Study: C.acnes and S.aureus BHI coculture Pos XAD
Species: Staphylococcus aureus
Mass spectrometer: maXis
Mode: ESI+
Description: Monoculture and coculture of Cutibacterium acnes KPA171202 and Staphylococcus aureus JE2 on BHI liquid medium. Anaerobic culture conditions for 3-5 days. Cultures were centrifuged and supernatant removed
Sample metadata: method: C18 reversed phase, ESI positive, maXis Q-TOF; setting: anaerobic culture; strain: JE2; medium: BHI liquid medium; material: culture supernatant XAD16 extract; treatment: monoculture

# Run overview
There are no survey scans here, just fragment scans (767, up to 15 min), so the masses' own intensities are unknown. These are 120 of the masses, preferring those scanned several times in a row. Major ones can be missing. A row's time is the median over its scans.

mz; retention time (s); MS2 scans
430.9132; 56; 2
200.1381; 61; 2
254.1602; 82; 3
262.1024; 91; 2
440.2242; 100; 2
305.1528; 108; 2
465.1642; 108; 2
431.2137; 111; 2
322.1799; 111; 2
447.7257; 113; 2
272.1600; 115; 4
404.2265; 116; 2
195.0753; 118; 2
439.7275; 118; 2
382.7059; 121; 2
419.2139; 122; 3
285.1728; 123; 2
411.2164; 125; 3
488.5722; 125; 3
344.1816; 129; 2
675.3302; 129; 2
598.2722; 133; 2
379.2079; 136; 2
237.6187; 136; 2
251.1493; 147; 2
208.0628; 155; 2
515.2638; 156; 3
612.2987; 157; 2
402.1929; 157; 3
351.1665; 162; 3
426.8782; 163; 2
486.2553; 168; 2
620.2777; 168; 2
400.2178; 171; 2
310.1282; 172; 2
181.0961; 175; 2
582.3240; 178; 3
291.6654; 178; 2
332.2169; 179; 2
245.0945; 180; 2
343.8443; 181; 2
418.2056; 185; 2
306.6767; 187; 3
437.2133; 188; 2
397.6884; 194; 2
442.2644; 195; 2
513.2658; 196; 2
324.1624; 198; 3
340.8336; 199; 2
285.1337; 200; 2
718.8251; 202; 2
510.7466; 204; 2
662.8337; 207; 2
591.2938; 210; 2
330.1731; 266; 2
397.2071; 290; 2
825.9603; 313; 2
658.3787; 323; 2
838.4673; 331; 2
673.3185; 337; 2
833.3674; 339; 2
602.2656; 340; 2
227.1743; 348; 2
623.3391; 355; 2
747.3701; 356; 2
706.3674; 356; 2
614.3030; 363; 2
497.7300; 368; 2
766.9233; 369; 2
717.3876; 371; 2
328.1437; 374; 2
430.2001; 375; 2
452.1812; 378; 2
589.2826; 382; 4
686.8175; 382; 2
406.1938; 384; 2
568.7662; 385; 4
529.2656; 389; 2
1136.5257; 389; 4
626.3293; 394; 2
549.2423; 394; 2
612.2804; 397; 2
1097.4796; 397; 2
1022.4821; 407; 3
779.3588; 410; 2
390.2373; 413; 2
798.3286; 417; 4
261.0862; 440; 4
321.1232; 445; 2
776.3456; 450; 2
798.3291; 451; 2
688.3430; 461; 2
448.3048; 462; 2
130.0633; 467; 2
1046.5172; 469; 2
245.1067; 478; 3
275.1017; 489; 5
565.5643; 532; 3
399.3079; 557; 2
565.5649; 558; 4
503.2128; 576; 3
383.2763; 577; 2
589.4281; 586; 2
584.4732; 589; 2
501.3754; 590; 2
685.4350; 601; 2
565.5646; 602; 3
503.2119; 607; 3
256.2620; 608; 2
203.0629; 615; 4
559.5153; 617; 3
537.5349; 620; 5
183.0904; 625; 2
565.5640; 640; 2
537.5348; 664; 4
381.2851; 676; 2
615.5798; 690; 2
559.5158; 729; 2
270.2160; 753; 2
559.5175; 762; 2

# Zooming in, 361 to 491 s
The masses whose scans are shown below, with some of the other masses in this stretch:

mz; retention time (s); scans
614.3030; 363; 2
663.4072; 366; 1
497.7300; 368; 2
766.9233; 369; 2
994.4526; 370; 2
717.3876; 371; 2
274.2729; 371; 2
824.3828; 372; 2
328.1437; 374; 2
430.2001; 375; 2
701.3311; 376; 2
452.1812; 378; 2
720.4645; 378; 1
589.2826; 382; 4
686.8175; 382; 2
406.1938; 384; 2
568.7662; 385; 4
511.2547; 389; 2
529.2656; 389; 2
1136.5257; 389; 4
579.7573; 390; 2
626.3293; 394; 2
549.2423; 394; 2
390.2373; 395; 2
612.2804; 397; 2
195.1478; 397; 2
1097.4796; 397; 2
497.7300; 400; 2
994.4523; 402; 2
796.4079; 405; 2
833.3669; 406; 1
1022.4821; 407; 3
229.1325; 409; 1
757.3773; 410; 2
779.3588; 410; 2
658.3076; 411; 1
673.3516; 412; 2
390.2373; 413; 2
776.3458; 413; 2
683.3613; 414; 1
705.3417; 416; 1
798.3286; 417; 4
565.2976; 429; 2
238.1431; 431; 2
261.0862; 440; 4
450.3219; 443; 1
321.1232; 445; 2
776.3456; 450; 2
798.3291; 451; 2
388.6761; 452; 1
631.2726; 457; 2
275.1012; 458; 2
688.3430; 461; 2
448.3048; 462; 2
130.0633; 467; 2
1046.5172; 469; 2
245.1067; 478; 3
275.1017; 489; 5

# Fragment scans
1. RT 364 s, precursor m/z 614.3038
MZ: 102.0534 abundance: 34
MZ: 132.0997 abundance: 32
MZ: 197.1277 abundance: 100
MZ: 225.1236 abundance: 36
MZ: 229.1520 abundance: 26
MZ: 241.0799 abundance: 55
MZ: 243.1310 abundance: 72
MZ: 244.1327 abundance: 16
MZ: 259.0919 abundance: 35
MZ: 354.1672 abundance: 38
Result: The ion is C27H44N5O11+.
Peak assignments: 354.1672: C18H26O7+• | 259.0919: C10H15N2O6+ | 243.1310: C9H17N5O3+• | 225.1236: C11H17N2O3+ | 197.1277: C10H17N2O2+

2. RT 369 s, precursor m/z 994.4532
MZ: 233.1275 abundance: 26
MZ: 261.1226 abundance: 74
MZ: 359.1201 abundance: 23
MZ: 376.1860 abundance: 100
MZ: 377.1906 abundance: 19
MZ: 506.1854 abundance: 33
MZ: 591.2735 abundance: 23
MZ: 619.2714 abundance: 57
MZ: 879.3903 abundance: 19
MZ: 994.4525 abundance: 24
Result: Ion formula probably C47H64N9O15+.
Peak assignments: 994.4525: precursor | 261.1226: C14H17N2O3+ | 233.1275: C13H17N2O2+

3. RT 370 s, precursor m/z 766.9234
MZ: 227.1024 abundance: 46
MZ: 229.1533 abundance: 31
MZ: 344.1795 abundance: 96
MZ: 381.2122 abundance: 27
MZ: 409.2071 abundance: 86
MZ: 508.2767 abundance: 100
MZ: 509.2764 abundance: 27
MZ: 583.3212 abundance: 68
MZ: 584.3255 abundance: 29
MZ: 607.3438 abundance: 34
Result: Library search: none. No confident formula.

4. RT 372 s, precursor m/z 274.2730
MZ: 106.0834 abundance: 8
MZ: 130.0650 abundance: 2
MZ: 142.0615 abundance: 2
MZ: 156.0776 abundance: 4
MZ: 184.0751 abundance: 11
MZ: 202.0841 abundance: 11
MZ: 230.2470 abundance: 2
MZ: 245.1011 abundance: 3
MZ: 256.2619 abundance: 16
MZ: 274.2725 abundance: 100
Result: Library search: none. No confident formula. Neutral losses: H2O to 256.2619.

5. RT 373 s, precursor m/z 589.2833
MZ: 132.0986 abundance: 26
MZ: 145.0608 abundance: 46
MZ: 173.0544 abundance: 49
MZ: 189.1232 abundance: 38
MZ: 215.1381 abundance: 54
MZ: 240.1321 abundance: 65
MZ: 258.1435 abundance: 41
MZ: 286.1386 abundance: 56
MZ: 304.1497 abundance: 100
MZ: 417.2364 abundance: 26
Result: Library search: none. No confident formula. By mass alone: 173.0544 C6H9N2O4+.

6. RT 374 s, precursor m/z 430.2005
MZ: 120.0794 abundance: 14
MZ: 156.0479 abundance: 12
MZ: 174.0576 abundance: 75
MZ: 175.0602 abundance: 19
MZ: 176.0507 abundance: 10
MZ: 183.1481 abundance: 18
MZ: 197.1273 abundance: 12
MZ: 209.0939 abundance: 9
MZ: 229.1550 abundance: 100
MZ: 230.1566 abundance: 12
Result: C19H32N3O6S+; most likely C19H31N3O6S as [M+H]+. No structure assigned. This scan alone may not settle the call.
Peak assignments: 229.1550: C11H21N2O3+ | 197.1273: C10H17N2O2+ | 183.1481: C10H19N2O+ | 174.0576: C7H12NO2S+ | 156.0479: C7H10NOS+ | 120.0794: C8H10N+

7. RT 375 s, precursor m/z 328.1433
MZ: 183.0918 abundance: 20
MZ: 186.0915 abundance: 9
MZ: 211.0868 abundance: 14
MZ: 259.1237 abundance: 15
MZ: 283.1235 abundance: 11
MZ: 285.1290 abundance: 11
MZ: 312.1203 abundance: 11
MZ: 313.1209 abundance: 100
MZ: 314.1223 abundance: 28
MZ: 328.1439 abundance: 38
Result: C21H18N3O+; most likely C21H17N3O as [M+H]+. No structure assigned.
Peak assignments: 328.1439: precursor | 313.1209: C20H15N3O+• | 283.1235: C20H15N2+ (CH3NO lost) | 259.1237: C18H15N2+ (C3H3NO lost) | 211.0868: C13H11N2O+ | 186.0915: C12H12NO+ | 183.0918: C12H11N2+
Possible structures for C21H17N3O [M+H]+ (probability): CC1(c2c[nH]c3ccccc23)C=C(O)C(c2c[nH]c3ccccc23)=N1 (in silico): 0.08 | CC1N=C(c2c[nH]c3ccccc23)C=C1c1c(O)[nH]c2ccccc12 (in silico): 0.04 | CC1(c2c[nH]c3ccccc23)CC(c2c[nH]c3ccccc23)=NC1=O (in silico): 0.04 | not listed: 0.84

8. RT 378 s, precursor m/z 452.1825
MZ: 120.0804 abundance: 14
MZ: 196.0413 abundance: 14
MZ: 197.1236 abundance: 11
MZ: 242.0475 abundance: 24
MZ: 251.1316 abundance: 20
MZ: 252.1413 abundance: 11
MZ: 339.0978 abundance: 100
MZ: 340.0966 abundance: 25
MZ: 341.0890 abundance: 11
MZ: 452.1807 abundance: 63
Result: Elutes with scan 6, and together they fit one molecule, C19H31N3O6S, as [M+H]+ there and [M+Na]+ here. So this ion is probably C19H31N3NaO6S+.
Peak assignments: 452.1807: precursor | 341.0890: C13H20NNaO6S+• | 252.1413: C14H22NOS+ | 251.1316: C11H23O4S+ | 242.0475: C10H12NO4S+ | 196.0413: C9H10NO2S+ | 120.0804: C8H10N+

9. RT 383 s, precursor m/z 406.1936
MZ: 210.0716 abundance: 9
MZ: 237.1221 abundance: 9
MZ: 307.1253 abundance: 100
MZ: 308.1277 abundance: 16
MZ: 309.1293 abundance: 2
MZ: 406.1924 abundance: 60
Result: C18H29N3NaO6+; most likely C18H29N3O6 as [M+Na]+. No structure assigned.
Peak assignments: 406.1924: precursor | 307.1253: C13H20N2NaO5+ (C5H9NO lost) | 237.1221: C12H17N2O3+ | 210.0716: C5H12N3O6+

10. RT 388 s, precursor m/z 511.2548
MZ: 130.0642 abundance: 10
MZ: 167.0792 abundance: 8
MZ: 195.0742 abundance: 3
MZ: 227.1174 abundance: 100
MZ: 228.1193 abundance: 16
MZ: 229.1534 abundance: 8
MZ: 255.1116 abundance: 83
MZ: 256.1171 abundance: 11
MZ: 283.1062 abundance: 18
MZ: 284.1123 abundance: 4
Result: C27H35N4O6+; most likely C27H34N4O6 as [M+H]+. No structure assigned.
Peak assignments: 283.1062: C16H15N2O3+ | 255.1116: C15H15N2O2+ | 229.1534: C11H21N2O3+ | 227.1174: C14H15N2O+ | 130.0642: C9H8N+

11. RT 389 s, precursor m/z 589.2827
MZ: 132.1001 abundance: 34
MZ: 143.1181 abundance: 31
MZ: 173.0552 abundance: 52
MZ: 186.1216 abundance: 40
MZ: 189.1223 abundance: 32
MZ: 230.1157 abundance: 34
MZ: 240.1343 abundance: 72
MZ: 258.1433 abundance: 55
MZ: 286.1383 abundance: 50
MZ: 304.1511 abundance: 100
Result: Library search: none. No confident formula. By mass alone: 143.1181 C7H15N2O+.

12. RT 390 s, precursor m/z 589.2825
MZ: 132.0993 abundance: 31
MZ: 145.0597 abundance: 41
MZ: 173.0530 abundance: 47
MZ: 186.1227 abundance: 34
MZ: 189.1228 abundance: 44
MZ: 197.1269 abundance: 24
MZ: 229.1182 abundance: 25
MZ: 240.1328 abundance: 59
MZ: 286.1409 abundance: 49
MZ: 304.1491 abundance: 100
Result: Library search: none. No confident formula. By mass alone: 145.0597 C5H9N2O3+.

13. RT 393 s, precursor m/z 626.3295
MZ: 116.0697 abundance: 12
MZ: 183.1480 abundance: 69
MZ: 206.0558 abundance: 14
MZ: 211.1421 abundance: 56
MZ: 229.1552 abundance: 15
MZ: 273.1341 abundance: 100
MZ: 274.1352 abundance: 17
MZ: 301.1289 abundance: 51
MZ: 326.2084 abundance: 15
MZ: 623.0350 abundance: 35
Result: C31H44N7O7+; most likely C31H43N7O7 as [M+H]+. No structure assigned.
Peak assignments: 229.1552: C11H21N2O3+ | 206.0558: C9H8N3O3+ | 183.1480: C10H19N2O+ | 116.0697: C5H10NO2+

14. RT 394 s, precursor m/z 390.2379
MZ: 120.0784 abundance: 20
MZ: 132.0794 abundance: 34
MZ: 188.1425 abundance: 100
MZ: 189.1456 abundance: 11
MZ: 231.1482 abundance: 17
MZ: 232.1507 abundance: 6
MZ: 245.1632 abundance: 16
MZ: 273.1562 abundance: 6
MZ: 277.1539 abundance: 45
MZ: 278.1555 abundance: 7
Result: Ion formula probably C21H32N3O4+.
Peak assignments: 277.1539: C15H21N2O3+ | 245.1632: C15H21N2O+ | 231.1482: C14H19N2O+ | 188.1425: C13H18N+ | 132.0794: C9H10N+

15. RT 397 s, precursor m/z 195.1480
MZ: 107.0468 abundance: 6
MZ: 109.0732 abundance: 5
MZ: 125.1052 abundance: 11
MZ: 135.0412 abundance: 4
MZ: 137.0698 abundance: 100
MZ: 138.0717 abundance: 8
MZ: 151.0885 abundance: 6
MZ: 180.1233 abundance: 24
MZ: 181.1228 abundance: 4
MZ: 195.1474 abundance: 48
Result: The ion is C11H19N2O+. This scan alone may not settle the call.
Peak assignments: 195.1474: precursor | 137.0698: C7H9N2O+ (C4H10 lost)

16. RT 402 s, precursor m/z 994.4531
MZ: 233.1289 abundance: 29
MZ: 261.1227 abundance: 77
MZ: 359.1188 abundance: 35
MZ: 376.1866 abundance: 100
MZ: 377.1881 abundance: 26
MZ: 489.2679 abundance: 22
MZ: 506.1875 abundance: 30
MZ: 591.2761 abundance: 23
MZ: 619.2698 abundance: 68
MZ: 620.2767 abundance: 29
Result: Ion formula probably C47H64N9O15+.
Peak assignments: 261.1227: C14H17N2O3+ | 233.1289: C13H17N2O2+

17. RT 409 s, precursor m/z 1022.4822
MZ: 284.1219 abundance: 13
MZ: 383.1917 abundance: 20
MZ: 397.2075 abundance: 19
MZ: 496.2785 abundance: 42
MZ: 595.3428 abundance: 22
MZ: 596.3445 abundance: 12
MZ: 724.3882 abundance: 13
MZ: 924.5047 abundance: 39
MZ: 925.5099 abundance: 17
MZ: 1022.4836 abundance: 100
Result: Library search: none. No confident formula. Neutral losses: H3PO4 to 924.5047.

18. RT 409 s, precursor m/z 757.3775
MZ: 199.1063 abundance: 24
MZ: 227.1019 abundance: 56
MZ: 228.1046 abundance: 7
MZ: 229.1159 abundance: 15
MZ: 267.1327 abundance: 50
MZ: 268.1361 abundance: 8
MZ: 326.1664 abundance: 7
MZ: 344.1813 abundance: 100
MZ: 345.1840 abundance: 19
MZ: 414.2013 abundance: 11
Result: Ion formula probably C37H53N6O11+.
Peak assignments: 414.2013: C22H28N3O5+ | 344.1813: C15H26N3O6+ | 326.1664: C10H24N5O7+ | 229.1159: C8H15N5O3+• | 199.1063: C9H15N2O3+

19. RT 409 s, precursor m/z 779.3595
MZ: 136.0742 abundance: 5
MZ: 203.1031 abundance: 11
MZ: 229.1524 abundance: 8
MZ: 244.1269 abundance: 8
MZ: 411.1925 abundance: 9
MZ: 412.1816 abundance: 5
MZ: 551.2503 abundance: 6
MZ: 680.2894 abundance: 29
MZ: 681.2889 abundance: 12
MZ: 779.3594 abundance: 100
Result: Ion formula probably C37H52N6NaO11+. This ion alone may not settle the call.
Peak assignments: 779.3594: precursor | 136.0742: C6H8N4+•

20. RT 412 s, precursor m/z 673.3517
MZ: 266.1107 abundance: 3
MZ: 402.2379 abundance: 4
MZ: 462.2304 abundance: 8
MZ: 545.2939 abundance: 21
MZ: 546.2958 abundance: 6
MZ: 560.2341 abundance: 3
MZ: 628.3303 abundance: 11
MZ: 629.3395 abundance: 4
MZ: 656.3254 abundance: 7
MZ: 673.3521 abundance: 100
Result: C31H50N6NaO9+; most likely C31H50N6O9 as [M+Na]+. No structure assigned.
Peak assignments: 673.3521: precursor | 656.3254: C31H47N5NaO9+ (NH3 lost) | 629.3395: C30H48N5NaO8+• | 628.3303: C30H47N5NaO8+ (CH3NO lost) | 560.2341: C24H35N5NaO9+ | 266.1107: C10H17N3NaO4+

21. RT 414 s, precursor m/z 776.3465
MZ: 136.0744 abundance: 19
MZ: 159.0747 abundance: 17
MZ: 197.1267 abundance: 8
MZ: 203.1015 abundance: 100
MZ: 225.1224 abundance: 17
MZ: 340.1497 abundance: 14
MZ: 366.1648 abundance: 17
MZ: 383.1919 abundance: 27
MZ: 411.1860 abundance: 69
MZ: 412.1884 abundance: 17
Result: C35H50N7O13+; most likely C35H49N7O13 as [M+H]+. No structure assigned. Likely class: Polypeptides.
Peak assignments: 225.1224: C11H17N2O3+ | 203.1015: C8H15N2O4+ | 136.0744: C8H10NO+
Possible structures for C35H49N7O13 [M+H]+ (probability): CC(C)CC(NC(=O)C1CCC(=O)N1)C(=O)NC(CC(=O)O)C(=O)NC(C)C(=O)NC(Cc1ccc(O)cc1)C(=O)N1CCCC1C(=O)NC(CO)C(=O)O (in silico): 0.10 | not listed: 0.90

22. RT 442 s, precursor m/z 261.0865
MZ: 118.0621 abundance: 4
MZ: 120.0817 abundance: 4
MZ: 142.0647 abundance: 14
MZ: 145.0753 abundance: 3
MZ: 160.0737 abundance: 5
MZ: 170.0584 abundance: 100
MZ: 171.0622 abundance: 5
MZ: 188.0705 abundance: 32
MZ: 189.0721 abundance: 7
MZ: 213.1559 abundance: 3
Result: Tentatively O=C(O)C1Cc2c([nH]c3ccccc23)C(C(=O)O)N1 (C13H12N2O4, [M+H]+).
Peak assignments: 188.0705: C11H10NO2+ (C2H3NO2 lost) | 170.0584: C11H8NO+ (C2H5NO3 lost) | 142.0647: C10H8N+
Possible structures for C13H12N2O4 [M+H]+ (probability): O=C(O)C1Cc2c([nH]c3ccccc23)C(C(=O)O)N1: 0.58 | not listed: 0.42

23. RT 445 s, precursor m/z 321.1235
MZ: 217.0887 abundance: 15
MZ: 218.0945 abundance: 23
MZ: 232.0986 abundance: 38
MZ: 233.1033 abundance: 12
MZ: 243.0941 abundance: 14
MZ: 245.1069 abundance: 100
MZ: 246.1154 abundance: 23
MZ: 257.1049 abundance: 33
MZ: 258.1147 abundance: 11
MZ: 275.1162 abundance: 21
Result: C19H17N2O3+; most likely C19H16N2O3 as [M+H]+. No structure assigned.
Peak assignments: 275.1162: C18H15N2O+ (CH2O2 lost) | 258.1147: C18H14N2+• | 257.1049: C18H13N2+ (CH2O2 + H2O lost) | 246.1154: C17H14N2+• | 245.1069: C17H13N2+ (C2H4O3 lost) | 232.0986: C16H12N2+• | 218.0945: C16H12N+ | 217.0887: C16H11N+•
Possible structures for C19H16N2O3 [M+H]+ (probability): O=C(O)C(O)Cc1c(-c2c[nH]c3ccccc23)[nH]c2ccccc12 (in silico): 0.15 | O=C(O)C(O)C(c1c[nH]c2ccccc12)c1c[nH]c2ccccc12 (in silico): 0.05 | not listed: 0.80

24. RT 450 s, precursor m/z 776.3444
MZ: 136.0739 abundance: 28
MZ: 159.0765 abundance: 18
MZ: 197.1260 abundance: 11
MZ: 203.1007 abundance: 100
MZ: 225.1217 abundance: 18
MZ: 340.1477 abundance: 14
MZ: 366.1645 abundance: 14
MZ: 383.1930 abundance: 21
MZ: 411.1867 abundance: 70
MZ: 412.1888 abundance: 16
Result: C35H50N7O13+; most likely C35H49N7O13 as [M+H]+. No structure assigned.
Peak assignments: 225.1217: C11H17N2O3+ | 197.1260: C8H15N5O+• | 159.0765: C6H11N2O3+ | 136.0739: C6H8N4+•
Possible structures for C35H49N7O13 [M+H]+ (probability): CC(C)CC(NC(=O)C1CCC(=O)N1)C(=O)NC(CC(=O)O)C(=O)NC(C)C(=O)NC(Cc1ccc(O)cc1)C(=O)N1CCCC1C(=O)NC(CO)C(=O)O (in silico): 0.10 | not listed: 0.90

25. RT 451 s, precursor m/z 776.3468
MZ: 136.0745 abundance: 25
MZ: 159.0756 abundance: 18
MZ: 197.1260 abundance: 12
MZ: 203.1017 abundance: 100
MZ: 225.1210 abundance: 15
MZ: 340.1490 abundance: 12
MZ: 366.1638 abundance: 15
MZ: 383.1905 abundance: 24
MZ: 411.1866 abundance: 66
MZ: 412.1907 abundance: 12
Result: C35H50N7O13+; most likely C35H49N7O13 as [M+H]+. No structure assigned.
Peak assignments: 203.1017: C8H15N2O4+ | 197.1260: C8H15N5O+• | 159.0756: C6H11N2O3+ | 136.0745: C8H10NO+
Possible structures for C35H49N7O13 [M+H]+ (probability): CC(C)CC(NC(=O)C1CCC(=O)N1)C(=O)NC(CC(=O)O)C(=O)NC(C)C(=O)NC(Cc1ccc(O)cc1)C(=O)N1CCCC1C(=O)NC(CO)C(=O)O (in silico): 0.10 | not listed: 0.90

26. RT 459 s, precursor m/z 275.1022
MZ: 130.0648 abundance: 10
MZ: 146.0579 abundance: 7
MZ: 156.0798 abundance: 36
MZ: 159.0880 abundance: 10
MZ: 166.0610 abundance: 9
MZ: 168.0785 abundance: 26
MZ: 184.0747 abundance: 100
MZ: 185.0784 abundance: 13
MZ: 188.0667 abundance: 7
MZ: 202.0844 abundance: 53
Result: Formula only (level 4): C14H14N2O4, [M+H]+.
Peak assignments: 202.0844: C12H12NO2+ (C2H3NO2 lost) | 184.0747: C12H10NO+ (C2H5NO3 lost) | 168.0785: C9H12O3+• | 156.0798: C11H10N+ | 130.0648: C9H8N+

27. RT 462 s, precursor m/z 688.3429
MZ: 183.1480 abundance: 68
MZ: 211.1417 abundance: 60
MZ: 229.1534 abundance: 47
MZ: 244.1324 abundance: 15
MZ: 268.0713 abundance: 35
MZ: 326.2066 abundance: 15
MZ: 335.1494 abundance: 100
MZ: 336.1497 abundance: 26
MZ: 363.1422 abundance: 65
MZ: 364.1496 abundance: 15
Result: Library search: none. No confident formula.

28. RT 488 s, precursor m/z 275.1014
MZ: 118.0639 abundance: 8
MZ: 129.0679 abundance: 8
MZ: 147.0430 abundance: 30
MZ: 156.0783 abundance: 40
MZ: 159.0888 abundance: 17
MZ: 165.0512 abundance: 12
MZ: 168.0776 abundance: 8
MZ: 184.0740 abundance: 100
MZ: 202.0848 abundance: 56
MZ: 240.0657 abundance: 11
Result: Formula only (level 4): C14H14N2O4, [M+H]+.
Peak assignments: 240.0657: C14H10NO3+ (H2O + NH3 lost) | 202.0848: C12H12NO2+ (C2H3NO2 lost) | 147.0430: C9H7O2+ | 118.0639: C8H8N+

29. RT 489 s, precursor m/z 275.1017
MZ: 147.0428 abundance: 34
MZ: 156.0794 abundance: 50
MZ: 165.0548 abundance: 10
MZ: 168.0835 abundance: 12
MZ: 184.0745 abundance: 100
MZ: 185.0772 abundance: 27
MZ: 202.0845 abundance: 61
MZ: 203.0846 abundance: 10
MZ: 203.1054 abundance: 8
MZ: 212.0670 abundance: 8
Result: Ion C14H15N2O4+; neutral C14H14N2O4, RDBE 9; structure open.
Peak assignments: 203.1054: C13H15O2+ (CN2O2 lost) | 202.0845: C12H12NO2+ (C2H3NO2 lost) | 165.0548: C9H9O3+ | 156.0794: C11H10N+ | 147.0428: C9H7O2+

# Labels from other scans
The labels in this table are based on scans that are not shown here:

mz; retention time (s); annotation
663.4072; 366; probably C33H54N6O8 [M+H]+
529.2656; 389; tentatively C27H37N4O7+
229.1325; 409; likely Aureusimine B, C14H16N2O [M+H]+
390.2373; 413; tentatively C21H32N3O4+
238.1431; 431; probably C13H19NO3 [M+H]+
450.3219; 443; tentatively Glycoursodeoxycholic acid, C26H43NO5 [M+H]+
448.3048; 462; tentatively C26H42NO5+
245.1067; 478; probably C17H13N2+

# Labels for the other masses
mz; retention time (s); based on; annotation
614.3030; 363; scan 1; C27H44N5O11+
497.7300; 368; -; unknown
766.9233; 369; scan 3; unknown
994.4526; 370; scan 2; tentatively C47H64N9O15+
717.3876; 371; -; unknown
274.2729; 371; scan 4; unknown
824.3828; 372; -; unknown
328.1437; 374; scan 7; probably C21H17N3O [M+H]+
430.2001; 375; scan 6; probably C19H31N3O6S [M+H]+
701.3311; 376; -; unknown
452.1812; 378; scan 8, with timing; probably [M+Na]+ of the molecule that gives 430.2001 (C19H31N3O6S)
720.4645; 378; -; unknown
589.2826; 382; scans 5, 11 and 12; unknown
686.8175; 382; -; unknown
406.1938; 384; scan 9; probably C18H29N3O6 [M+Na]+
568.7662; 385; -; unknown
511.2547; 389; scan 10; probably C27H34N4O6 [M+H]+
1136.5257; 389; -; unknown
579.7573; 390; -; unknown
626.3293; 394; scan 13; probably C31H43N7O7 [M+H]+
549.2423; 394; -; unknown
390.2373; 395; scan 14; tentatively C21H32N3O4+
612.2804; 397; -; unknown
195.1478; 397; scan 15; probably C11H19N2O+
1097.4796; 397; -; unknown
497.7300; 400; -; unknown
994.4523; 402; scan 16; tentatively C47H64N9O15+
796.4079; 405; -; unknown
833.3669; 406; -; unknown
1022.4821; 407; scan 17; unknown
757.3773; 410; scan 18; tentatively C37H53N6O11+
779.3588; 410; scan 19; tentatively C37H52N6NaO11+
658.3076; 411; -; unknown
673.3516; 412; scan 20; probably C31H50N6O9 [M+Na]+
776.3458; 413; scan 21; probably C35H49N7O13 [M+H]+
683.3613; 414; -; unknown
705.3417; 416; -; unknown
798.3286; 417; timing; probably [M+Na]+ of the molecule that gives 776.3458 (C35H49N7O13)
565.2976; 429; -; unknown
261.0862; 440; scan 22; tentatively O=C(O)C1Cc2c([nH]c3ccccc23)C(C(=O)O)N1, C13H12N2O4 [M+H]+
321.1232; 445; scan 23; probably C19H16N2O3 [M+H]+
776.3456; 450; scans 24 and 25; probably C35H49N7O13 [M+H]+
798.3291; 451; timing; probably [M+Na]+ of the molecule that gives 776.3456 (C35H49N7O13)
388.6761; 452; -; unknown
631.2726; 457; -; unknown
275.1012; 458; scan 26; probably C14H14N2O4 [M+H]+
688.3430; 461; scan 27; unknown
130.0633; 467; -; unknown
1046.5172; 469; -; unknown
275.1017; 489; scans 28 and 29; probably C14H14N2O4 [M+H]+

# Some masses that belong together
- At 375 s, 2 masses probably come from one molecule, C19H31N3O6S: 430.2001 [M+H]+ and 452.1812 [M+Na]+.
- At 413 s, 2 masses probably come from one molecule, C35H49N7O13: 776.3458 [M+H]+ and 798.3286 [M+Na]+.
- At 450 s, 2 masses probably come from one molecule, C35H49N7O13: 776.3456 [M+H]+ and 798.3291 [M+Na]+.